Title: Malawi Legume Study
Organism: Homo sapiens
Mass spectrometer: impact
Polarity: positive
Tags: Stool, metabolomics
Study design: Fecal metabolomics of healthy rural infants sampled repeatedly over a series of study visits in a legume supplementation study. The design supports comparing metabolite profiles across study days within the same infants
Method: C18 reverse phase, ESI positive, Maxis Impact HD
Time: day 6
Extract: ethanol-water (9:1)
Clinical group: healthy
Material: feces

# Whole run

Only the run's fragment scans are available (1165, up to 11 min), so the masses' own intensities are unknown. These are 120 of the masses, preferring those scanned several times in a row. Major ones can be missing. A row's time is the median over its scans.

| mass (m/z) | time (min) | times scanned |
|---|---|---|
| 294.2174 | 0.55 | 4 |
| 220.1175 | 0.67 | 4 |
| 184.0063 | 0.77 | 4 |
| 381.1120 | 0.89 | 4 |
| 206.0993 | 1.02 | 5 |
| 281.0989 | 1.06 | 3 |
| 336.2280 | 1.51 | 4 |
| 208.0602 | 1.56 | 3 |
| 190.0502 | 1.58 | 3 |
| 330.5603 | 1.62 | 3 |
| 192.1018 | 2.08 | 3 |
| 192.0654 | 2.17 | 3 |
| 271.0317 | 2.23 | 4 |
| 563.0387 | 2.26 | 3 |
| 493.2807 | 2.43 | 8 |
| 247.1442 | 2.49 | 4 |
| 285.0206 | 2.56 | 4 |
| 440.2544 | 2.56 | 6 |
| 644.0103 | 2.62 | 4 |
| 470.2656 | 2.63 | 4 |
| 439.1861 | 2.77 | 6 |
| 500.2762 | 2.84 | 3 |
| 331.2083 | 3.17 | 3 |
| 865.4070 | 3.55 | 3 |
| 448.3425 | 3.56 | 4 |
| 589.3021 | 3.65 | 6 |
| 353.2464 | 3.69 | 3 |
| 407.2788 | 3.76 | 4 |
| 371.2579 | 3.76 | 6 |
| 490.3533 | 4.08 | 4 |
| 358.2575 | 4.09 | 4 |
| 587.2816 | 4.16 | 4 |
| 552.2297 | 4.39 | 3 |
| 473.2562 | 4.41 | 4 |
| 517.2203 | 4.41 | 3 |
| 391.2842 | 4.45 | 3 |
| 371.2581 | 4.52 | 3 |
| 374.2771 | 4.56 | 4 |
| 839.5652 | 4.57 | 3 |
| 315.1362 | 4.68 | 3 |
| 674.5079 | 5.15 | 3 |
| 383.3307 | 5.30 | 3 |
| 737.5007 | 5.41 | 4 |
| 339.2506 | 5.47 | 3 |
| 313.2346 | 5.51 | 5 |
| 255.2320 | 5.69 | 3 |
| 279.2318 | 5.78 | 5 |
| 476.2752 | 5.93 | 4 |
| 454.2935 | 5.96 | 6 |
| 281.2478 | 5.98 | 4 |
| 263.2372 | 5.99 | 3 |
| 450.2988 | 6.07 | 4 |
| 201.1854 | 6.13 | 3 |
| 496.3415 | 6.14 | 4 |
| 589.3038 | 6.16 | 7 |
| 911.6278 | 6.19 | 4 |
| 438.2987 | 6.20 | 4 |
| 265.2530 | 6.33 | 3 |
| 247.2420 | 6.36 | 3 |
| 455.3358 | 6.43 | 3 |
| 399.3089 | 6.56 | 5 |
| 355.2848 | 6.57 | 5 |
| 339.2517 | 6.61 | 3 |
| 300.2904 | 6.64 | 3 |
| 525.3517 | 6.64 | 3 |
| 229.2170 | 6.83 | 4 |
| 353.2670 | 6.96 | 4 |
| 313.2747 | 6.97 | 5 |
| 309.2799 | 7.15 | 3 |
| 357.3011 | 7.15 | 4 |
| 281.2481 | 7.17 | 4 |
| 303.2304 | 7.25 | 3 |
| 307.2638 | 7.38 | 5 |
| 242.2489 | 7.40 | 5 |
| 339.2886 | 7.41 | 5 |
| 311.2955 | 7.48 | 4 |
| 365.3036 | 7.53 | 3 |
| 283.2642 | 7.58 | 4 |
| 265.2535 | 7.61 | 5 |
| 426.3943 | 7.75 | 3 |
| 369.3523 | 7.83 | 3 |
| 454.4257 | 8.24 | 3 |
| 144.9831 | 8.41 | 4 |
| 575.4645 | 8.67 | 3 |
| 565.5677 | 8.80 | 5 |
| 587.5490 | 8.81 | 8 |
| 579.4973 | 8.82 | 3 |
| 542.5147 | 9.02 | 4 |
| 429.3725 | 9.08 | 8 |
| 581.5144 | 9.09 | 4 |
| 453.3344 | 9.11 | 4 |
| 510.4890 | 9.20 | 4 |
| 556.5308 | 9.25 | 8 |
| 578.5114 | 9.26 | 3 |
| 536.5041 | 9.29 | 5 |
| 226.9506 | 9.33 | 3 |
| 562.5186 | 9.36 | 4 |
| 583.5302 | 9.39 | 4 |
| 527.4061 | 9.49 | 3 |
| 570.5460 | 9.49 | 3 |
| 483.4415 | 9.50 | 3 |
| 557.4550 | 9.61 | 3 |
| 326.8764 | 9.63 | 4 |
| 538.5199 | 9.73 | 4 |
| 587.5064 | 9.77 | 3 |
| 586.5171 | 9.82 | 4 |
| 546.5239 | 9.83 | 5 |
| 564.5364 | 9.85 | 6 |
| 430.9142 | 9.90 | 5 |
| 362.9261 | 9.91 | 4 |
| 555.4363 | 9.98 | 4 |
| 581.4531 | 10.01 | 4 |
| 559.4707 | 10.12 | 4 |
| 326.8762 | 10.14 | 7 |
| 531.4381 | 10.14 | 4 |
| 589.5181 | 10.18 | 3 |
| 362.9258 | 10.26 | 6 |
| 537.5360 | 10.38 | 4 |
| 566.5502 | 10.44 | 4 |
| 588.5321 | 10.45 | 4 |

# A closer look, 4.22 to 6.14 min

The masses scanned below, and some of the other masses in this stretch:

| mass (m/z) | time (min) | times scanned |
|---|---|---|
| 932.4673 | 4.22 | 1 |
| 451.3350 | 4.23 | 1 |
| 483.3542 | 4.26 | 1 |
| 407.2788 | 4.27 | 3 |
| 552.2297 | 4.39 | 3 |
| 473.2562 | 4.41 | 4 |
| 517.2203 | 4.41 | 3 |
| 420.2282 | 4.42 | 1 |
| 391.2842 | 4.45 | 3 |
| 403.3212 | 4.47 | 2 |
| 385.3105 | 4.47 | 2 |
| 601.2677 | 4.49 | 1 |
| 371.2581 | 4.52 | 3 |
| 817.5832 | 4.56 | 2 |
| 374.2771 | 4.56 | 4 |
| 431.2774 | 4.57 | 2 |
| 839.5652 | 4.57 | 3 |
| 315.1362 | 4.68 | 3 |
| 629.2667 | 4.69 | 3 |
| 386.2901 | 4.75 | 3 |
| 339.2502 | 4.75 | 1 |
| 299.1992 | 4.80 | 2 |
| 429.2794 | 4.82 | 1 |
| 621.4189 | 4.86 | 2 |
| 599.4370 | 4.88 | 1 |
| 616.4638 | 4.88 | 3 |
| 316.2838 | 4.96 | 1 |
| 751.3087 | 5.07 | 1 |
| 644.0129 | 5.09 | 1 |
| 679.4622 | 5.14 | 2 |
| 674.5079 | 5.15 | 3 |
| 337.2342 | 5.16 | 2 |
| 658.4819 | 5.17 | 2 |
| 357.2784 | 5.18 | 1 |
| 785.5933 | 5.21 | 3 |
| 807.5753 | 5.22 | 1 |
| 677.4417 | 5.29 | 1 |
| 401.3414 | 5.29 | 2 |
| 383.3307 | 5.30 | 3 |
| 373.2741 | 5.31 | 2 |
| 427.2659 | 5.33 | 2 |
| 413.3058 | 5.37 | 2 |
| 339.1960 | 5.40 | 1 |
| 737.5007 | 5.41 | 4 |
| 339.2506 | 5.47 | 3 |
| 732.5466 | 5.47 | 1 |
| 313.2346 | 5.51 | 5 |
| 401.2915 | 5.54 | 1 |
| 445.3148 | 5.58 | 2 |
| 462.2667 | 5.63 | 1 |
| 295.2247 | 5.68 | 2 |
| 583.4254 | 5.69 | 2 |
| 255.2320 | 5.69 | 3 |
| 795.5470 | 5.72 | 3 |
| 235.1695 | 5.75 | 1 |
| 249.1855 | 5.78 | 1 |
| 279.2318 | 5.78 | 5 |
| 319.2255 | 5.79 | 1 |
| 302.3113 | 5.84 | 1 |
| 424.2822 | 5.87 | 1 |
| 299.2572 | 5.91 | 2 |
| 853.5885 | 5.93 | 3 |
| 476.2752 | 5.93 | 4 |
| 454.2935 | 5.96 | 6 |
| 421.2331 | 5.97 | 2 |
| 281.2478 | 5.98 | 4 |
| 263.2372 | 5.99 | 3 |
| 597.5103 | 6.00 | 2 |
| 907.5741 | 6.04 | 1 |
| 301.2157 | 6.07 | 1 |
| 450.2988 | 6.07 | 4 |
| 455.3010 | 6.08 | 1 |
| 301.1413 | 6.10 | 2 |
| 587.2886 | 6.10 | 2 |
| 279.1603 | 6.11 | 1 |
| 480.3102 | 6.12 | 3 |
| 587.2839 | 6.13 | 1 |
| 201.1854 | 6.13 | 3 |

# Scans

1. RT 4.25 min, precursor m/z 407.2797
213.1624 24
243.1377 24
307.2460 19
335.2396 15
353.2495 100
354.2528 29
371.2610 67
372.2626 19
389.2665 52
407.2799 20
Ion formula C24H39O5+; adduct and structure open. A better scan would help confirm this.

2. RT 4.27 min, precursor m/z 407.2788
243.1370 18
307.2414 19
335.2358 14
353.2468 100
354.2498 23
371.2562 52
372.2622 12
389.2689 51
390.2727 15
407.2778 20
Ion formula C24H39O5+; adduct and structure open. A better scan would help confirm this.
Assigned peaks: 407.2778 C24H39O5+ precursor | 389.2689 C24H37O4+ (H2O lost) | 353.2468 C24H33O2+ (3 H2O lost) | 307.2414 C23H31+

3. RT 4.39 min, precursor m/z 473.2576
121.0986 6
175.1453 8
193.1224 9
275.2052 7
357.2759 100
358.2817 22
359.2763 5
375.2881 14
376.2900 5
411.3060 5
Ion C24H41O7S+, likely [M+H]+ of C24H40O7S; structure open. Some main peaks are unassigned, so the spectrum may be mixed.

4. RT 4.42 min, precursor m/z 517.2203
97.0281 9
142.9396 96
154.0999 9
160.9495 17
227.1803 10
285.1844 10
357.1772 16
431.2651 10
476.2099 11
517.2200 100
Comes out with scan 3, and together they fit one molecule, C24H40O7S, as [M+H]+ there and [M+2Na-H]+ here. From this scan alone: Unknown.

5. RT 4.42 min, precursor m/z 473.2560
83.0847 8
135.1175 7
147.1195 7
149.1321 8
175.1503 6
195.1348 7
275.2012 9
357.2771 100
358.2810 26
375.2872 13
Ion C24H41O7S+, likely [M+H]+ of C24H40O7S; structure open. Some main peaks are unassigned, so the spectrum may be mixed.

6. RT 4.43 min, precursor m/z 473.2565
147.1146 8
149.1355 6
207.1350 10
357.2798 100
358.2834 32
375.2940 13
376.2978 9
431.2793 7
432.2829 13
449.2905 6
Ion C24H41O7S+, likely [M+H]+ of C24H40O7S; structure open.

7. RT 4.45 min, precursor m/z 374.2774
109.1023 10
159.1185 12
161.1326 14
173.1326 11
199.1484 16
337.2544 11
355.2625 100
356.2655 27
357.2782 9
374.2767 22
By mass alone: 173.1326 C13H17+, 161.1326 C12H17+, 109.1023 C8H13+.

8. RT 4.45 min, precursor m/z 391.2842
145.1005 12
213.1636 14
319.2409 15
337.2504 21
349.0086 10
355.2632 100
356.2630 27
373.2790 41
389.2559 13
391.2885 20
Ion formula C24H39O4+; adduct and structure open. A better scan would help confirm this.

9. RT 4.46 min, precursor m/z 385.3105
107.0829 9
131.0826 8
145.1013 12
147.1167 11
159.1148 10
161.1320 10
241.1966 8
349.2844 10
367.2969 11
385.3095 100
Tentative composition C26H41O2+.

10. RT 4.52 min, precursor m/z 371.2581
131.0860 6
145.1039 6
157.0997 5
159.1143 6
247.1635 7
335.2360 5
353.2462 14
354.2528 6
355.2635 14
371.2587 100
Ion formula C24H35O3+; adduct and structure open.

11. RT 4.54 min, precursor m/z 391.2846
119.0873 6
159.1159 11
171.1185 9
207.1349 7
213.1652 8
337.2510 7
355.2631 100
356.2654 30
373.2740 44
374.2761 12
Ion C24H39O4+, likely [M+H]+ of C24H38O4; structure open. A better scan would help confirm this.
Assigned peaks: 373.2740 C24H37O3+ (H2O lost) | 355.2631 C24H35O2+ (2 H2O lost) | 213.1652 C16H21+ (C8H18O4 lost) | 171.1185 C13H15+

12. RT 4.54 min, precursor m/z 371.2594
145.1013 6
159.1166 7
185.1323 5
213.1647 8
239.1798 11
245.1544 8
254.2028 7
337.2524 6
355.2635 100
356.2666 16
Ion formula C24H35O3+; adduct and structure open.

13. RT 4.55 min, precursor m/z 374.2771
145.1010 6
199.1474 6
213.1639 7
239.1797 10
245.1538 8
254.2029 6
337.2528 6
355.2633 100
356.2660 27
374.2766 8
By mass alone: 145.1010 C11H13+.

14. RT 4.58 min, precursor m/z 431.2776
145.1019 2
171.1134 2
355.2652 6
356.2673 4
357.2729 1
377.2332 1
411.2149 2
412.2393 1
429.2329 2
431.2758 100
Tentative composition C24H40NaO5+.

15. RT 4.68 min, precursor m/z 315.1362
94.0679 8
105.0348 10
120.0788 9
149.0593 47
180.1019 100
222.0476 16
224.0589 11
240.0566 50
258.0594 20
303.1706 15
Tentative composition C17H19N2O4+. A better scan would help confirm this.
Assigned peaks: 224.0589 C13H8N2O2+• | 180.1019 C10H14NO2+ (C7H5NO2 lost) | 149.0593 C9H9O2+ (C8H10N2O2 lost) | 105.0348 C7H5O+

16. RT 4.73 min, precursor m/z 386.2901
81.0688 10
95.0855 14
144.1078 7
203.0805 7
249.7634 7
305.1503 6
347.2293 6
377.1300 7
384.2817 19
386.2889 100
Tentative composition C21H40NO5+.

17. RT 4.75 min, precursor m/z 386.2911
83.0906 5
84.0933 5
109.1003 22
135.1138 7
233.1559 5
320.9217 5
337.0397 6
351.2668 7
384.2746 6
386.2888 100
Ion formula C21H40NO5+; adduct and structure open. A better scan would help confirm this.

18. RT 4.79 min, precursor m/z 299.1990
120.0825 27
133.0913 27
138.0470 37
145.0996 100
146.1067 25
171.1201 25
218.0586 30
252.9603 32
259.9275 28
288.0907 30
Not annotated.

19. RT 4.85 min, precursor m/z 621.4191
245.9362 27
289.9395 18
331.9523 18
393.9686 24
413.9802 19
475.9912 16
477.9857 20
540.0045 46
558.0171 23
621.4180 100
Ion formula C30H62NaO11+; adduct and structure open. This ion alone may not settle the call. Some main peaks are unassigned, so the spectrum may be mixed.

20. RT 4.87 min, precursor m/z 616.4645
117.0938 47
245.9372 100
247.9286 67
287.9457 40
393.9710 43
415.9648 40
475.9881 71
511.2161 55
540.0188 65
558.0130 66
Tentative composition C30H66NO11+. A better scan would help confirm this. Some main peaks are unassigned, so the spectrum may be mixed.

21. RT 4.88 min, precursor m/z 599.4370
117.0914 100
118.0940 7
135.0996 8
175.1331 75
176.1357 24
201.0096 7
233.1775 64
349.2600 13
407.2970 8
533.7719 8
Tentatively PPG (10), CC(O)COC(C)COC(C)COC(C)COC(C)COC(C)COC(C)COC(C)COC(C)COC(C)CO (C30H62O11, [M+H]+). A better scan would help confirm this.
Structure candidates for C30H62O11 [M+H]+, most likely first: 55% PPG (10), CC(O)COC(C)COC(C)COC(C)COC(C)COC(C)COC(C)COC(C)COC(C)COC(C)CO | 14% CC(O)COC(C)COC(C)COC(C)COC(C)COCC(C)OCC(C)OCC(C)OCC(C)OCC(C)O | 31% none of these
Assigned peaks: 349.2600 C18H37O6+ | 175.1331 C9H19O3+ | 117.0914 C6H13O2+

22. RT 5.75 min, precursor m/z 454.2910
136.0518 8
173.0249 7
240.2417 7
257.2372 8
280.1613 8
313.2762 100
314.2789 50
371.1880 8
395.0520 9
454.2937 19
Level 3: LPE 16:0 | C21H44NO7P | [M+H]+.
Assigned peaks: 454.2937 C21H45NO7P+ precursor | 313.2762 C19H37O3+ (C2H8NO4P lost)

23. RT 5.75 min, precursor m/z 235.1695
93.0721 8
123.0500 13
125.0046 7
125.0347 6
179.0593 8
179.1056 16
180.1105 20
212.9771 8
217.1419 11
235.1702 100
Ion formula C15H23O2+; adduct and structure open. A better scan would help confirm this.

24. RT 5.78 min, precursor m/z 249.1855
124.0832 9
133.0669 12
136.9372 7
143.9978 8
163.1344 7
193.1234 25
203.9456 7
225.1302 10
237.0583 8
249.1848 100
Tentative composition C16H25O2+. A better scan would help confirm this.

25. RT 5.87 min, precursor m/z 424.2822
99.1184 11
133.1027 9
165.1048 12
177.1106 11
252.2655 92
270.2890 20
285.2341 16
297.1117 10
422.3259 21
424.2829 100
Tentative composition C20H43NO6P+. A better scan would help confirm this.

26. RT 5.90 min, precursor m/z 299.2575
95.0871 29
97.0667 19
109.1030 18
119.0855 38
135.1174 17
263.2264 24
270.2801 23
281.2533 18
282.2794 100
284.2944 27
Tentative composition C18H35O3+. Some main peaks are unassigned, so the spectrum may be mixed.

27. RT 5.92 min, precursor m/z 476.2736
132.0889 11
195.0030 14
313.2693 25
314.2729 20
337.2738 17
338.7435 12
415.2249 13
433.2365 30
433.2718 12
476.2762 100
Comes out with scan 22, and together they fit one molecule, C21H44NO7P, as [M+H]+ there and [M+Na]+ here. So this ion is probably C21H44NNaO7P+.

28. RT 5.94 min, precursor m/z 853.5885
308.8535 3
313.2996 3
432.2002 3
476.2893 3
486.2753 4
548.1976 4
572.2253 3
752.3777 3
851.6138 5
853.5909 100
Ion formula C42H86NaO15+; adduct and structure open. This ion alone may not settle the call.

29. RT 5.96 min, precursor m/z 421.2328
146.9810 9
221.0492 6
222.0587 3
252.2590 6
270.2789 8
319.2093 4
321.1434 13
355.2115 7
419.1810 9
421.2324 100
Tentatively Tri(butoxyethyl)phosphate, CCCCOCCOP(=O)(OCCOCCCC)OCCOCCCC (C18H39O7P, [M+Na]+).

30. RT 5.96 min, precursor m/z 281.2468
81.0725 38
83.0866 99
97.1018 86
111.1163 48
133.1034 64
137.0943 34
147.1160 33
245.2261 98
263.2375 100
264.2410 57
Ion C18H33O2+, likely [M+H]+ of C18H32O2; structure open.
Assigned peaks: 263.2375 C18H31O+ (H2O lost) | 245.2261 C18H29+ (2 H2O lost) | 111.1163 C8H15+ (C10H18O2 lost) | 97.1018 C7H13+ (C11H20O2 lost) | 83.0866 C6H11+ (C12H22O2 lost)

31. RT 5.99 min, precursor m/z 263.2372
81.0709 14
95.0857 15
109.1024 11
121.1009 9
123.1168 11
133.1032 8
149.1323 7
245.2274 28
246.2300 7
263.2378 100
Appears at about the same time as scan 30, and together they fit one molecule, C18H32O2, as [M+H]+ there and [M+H-H2O]+ here. So this ion is probably C18H31O+.
Assigned peaks: 263.2378 C18H31O+ precursor | 245.2274 C18H29+ (H2O lost) | 149.1323 C11H17+ (C7H14O lost) | 123.1168 C9H15+ (C9H16O lost) | 121.1009 C9H13+ (C9H18O lost) | 109.1024 C8H13+ (C10H18O lost) | 95.0857 C7H11+ (C11H20O lost) | 81.0709 C6H9+ (C12H22O lost)

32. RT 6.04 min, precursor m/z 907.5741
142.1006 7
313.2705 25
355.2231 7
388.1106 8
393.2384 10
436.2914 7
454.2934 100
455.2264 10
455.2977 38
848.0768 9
This mass peaks at the same time as that of scan 22, and the two masses fit one molecule, C21H44NO7P, as [M+H]+ there and [2M+H]+ here. The ion is then C42H89N2O14P2+.
Assigned peaks: 454.2934 C21H45NO7P+ | 393.2384 C21H33N2O5+ | 355.2231 C18H31N2O5+

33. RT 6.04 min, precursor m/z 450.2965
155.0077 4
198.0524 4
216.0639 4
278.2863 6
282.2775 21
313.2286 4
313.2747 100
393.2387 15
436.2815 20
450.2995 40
Tentative composition C22H45NO6P+. A better scan would help confirm this.
Assigned peaks: 450.2995 C22H45NO6P+ precursor | 436.2815 C21H43NO6P+ (CH2 lost) | 313.2747 C19H37O3+ (C3H8NO3P lost) | 278.2863 C19H36N+ (C3H9O6P lost) | 216.0639 C5H15NO6P+

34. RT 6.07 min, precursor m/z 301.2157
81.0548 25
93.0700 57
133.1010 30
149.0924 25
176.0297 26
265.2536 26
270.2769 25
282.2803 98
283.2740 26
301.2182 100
By mass alone: 133.1010 C10H13+, 93.0700 C7H9+.

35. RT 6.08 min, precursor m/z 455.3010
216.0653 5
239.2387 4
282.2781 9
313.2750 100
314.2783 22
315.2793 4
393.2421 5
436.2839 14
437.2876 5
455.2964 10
Tentative composition C28H40NO4+. The selected precursor is its M+1 isotope peak.

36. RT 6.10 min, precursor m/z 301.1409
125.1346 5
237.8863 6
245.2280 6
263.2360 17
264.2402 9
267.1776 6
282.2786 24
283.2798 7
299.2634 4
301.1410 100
Tentative composition C16H22NaO4+. A better scan would help confirm this.

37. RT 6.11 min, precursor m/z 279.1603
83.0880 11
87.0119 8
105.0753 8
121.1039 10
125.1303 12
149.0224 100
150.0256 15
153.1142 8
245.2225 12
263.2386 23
Ion C16H23O4+, likely [M+H]+ of C16H22O4; structure open.

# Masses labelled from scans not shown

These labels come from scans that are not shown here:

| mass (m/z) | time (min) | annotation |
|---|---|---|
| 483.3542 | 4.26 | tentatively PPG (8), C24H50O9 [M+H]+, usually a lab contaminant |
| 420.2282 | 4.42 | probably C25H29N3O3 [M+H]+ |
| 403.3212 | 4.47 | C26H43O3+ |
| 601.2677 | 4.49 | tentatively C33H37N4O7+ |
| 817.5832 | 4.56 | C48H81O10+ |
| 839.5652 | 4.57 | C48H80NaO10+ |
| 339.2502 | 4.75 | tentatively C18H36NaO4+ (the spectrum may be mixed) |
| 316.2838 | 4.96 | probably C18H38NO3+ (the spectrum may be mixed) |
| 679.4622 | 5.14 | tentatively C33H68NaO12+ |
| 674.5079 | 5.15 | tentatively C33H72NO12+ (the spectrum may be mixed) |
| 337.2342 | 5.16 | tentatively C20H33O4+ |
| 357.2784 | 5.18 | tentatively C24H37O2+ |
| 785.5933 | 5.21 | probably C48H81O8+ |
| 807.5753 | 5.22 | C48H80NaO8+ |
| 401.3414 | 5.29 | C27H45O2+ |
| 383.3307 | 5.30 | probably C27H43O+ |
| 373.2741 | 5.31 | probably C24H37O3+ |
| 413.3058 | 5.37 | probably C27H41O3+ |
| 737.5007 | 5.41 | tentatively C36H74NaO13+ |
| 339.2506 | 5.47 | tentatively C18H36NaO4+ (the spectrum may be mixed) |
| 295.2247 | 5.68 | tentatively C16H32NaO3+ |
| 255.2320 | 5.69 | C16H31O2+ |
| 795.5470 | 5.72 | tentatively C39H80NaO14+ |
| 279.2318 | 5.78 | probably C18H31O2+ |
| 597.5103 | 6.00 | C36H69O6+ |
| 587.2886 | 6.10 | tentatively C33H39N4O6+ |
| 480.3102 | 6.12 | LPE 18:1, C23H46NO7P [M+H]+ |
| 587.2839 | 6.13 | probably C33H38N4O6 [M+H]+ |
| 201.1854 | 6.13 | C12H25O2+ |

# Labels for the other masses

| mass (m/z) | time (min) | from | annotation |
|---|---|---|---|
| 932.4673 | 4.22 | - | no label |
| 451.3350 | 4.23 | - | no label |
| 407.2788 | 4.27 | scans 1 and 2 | probably C24H39O5+ |
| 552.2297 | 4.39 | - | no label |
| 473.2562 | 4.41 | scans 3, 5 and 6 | probably C24H40O7S [M+H]+ (the spectrum may be mixed) |
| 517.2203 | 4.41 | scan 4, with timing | probably [M+2Na-H]+ of the molecule that gives 473.2562 (C24H40O7S) |
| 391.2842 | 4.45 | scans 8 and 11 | probably C24H38O4 [M+H]+ |
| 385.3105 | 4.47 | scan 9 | tentatively C26H41O2+ |
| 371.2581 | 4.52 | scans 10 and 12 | probably C24H35O3+ |
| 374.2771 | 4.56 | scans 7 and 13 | no label |
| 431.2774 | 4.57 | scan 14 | tentatively C24H40NaO5+ |
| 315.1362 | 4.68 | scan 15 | tentatively C17H19N2O4+ |
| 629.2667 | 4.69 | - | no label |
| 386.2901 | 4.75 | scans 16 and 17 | tentatively C21H40NO5+ |
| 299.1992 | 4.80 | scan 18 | no label |
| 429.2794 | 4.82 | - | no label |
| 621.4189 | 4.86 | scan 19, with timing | probably [M+Na]+ of the molecule that gives 599.4370 (tentatively PPG (10)), usually a lab contaminant |
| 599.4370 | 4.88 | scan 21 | tentatively PPG (10), C30H62O11 [M+H]+, usually a lab contaminant |
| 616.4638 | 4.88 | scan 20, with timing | probably [M+NH4]+ of the molecule that gives 599.4370 (tentatively PPG (10)), usually a lab contaminant |
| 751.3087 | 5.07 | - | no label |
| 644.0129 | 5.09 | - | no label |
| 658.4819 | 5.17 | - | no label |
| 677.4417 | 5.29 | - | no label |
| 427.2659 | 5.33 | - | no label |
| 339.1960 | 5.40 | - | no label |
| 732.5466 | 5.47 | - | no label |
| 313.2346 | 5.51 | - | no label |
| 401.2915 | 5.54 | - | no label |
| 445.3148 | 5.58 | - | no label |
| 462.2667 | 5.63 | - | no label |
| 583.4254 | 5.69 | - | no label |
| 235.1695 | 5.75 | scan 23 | probably C15H23O2+ |
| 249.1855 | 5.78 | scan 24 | tentatively C16H25O2+ |
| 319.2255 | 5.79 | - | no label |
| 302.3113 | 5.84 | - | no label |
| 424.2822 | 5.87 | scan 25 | tentatively C20H43NO6P+ |
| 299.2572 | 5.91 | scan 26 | tentatively C18H35O3+ (the spectrum may be mixed) |
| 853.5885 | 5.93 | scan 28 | probably C42H86NaO15+ |
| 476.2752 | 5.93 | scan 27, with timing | probably [M+Na]+ of the molecule that gives 454.2935 (LPE 16:0) |
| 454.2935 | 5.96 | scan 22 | LPE 16:0, C21H44NO7P [M+H]+ |
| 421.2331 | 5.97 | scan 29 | tentatively Tri(butoxyethyl)phosphate, C18H39O7P [M+Na]+, usually a lab contaminant |
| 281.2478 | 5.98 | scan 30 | probably C18H32O2 [M+H]+ |
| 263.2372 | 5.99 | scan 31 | C18H31O+ |
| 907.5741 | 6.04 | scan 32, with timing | probably [2M+H]+ of the molecule that gives 454.2935 (LPE 16:0) |
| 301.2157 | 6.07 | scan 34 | no label |
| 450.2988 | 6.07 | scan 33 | tentatively C22H45NO6P+ |
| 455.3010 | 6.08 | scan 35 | perhaps an isotope peak of C28H40NO4+ |
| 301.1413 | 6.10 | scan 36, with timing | probably [M+Na]+ of the molecule that gives 279.1603 (C16H22O4) |
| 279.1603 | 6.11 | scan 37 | probably C16H22O4 [M+H]+ |

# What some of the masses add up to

- At 4.41 min, 2 masses probably come from one molecule, C24H40O7S: 473.2562 [M+H]+ and 517.2203 [M+2Na-H]+.
- At 4.88 min, 3 masses probably come from one molecule, tentatively PPG (10) (C30H62O11), usually a lab contaminant: 599.4370 [M+H]+, 621.4189 [M+Na]+ and 616.4638 [M+NH4]+.
- At 5.96 min, 3 masses probably come from one molecule, LPE 16:0 (C21H44NO7P): 454.2935 [M+H]+, 476.2752 [M+Na]+ and 907.5741 [2M+H]+.
- At 6.11 min, 2 masses probably come from one molecule, C16H22O4: 279.1603 [M+H]+ and 301.1413 [M+Na]+.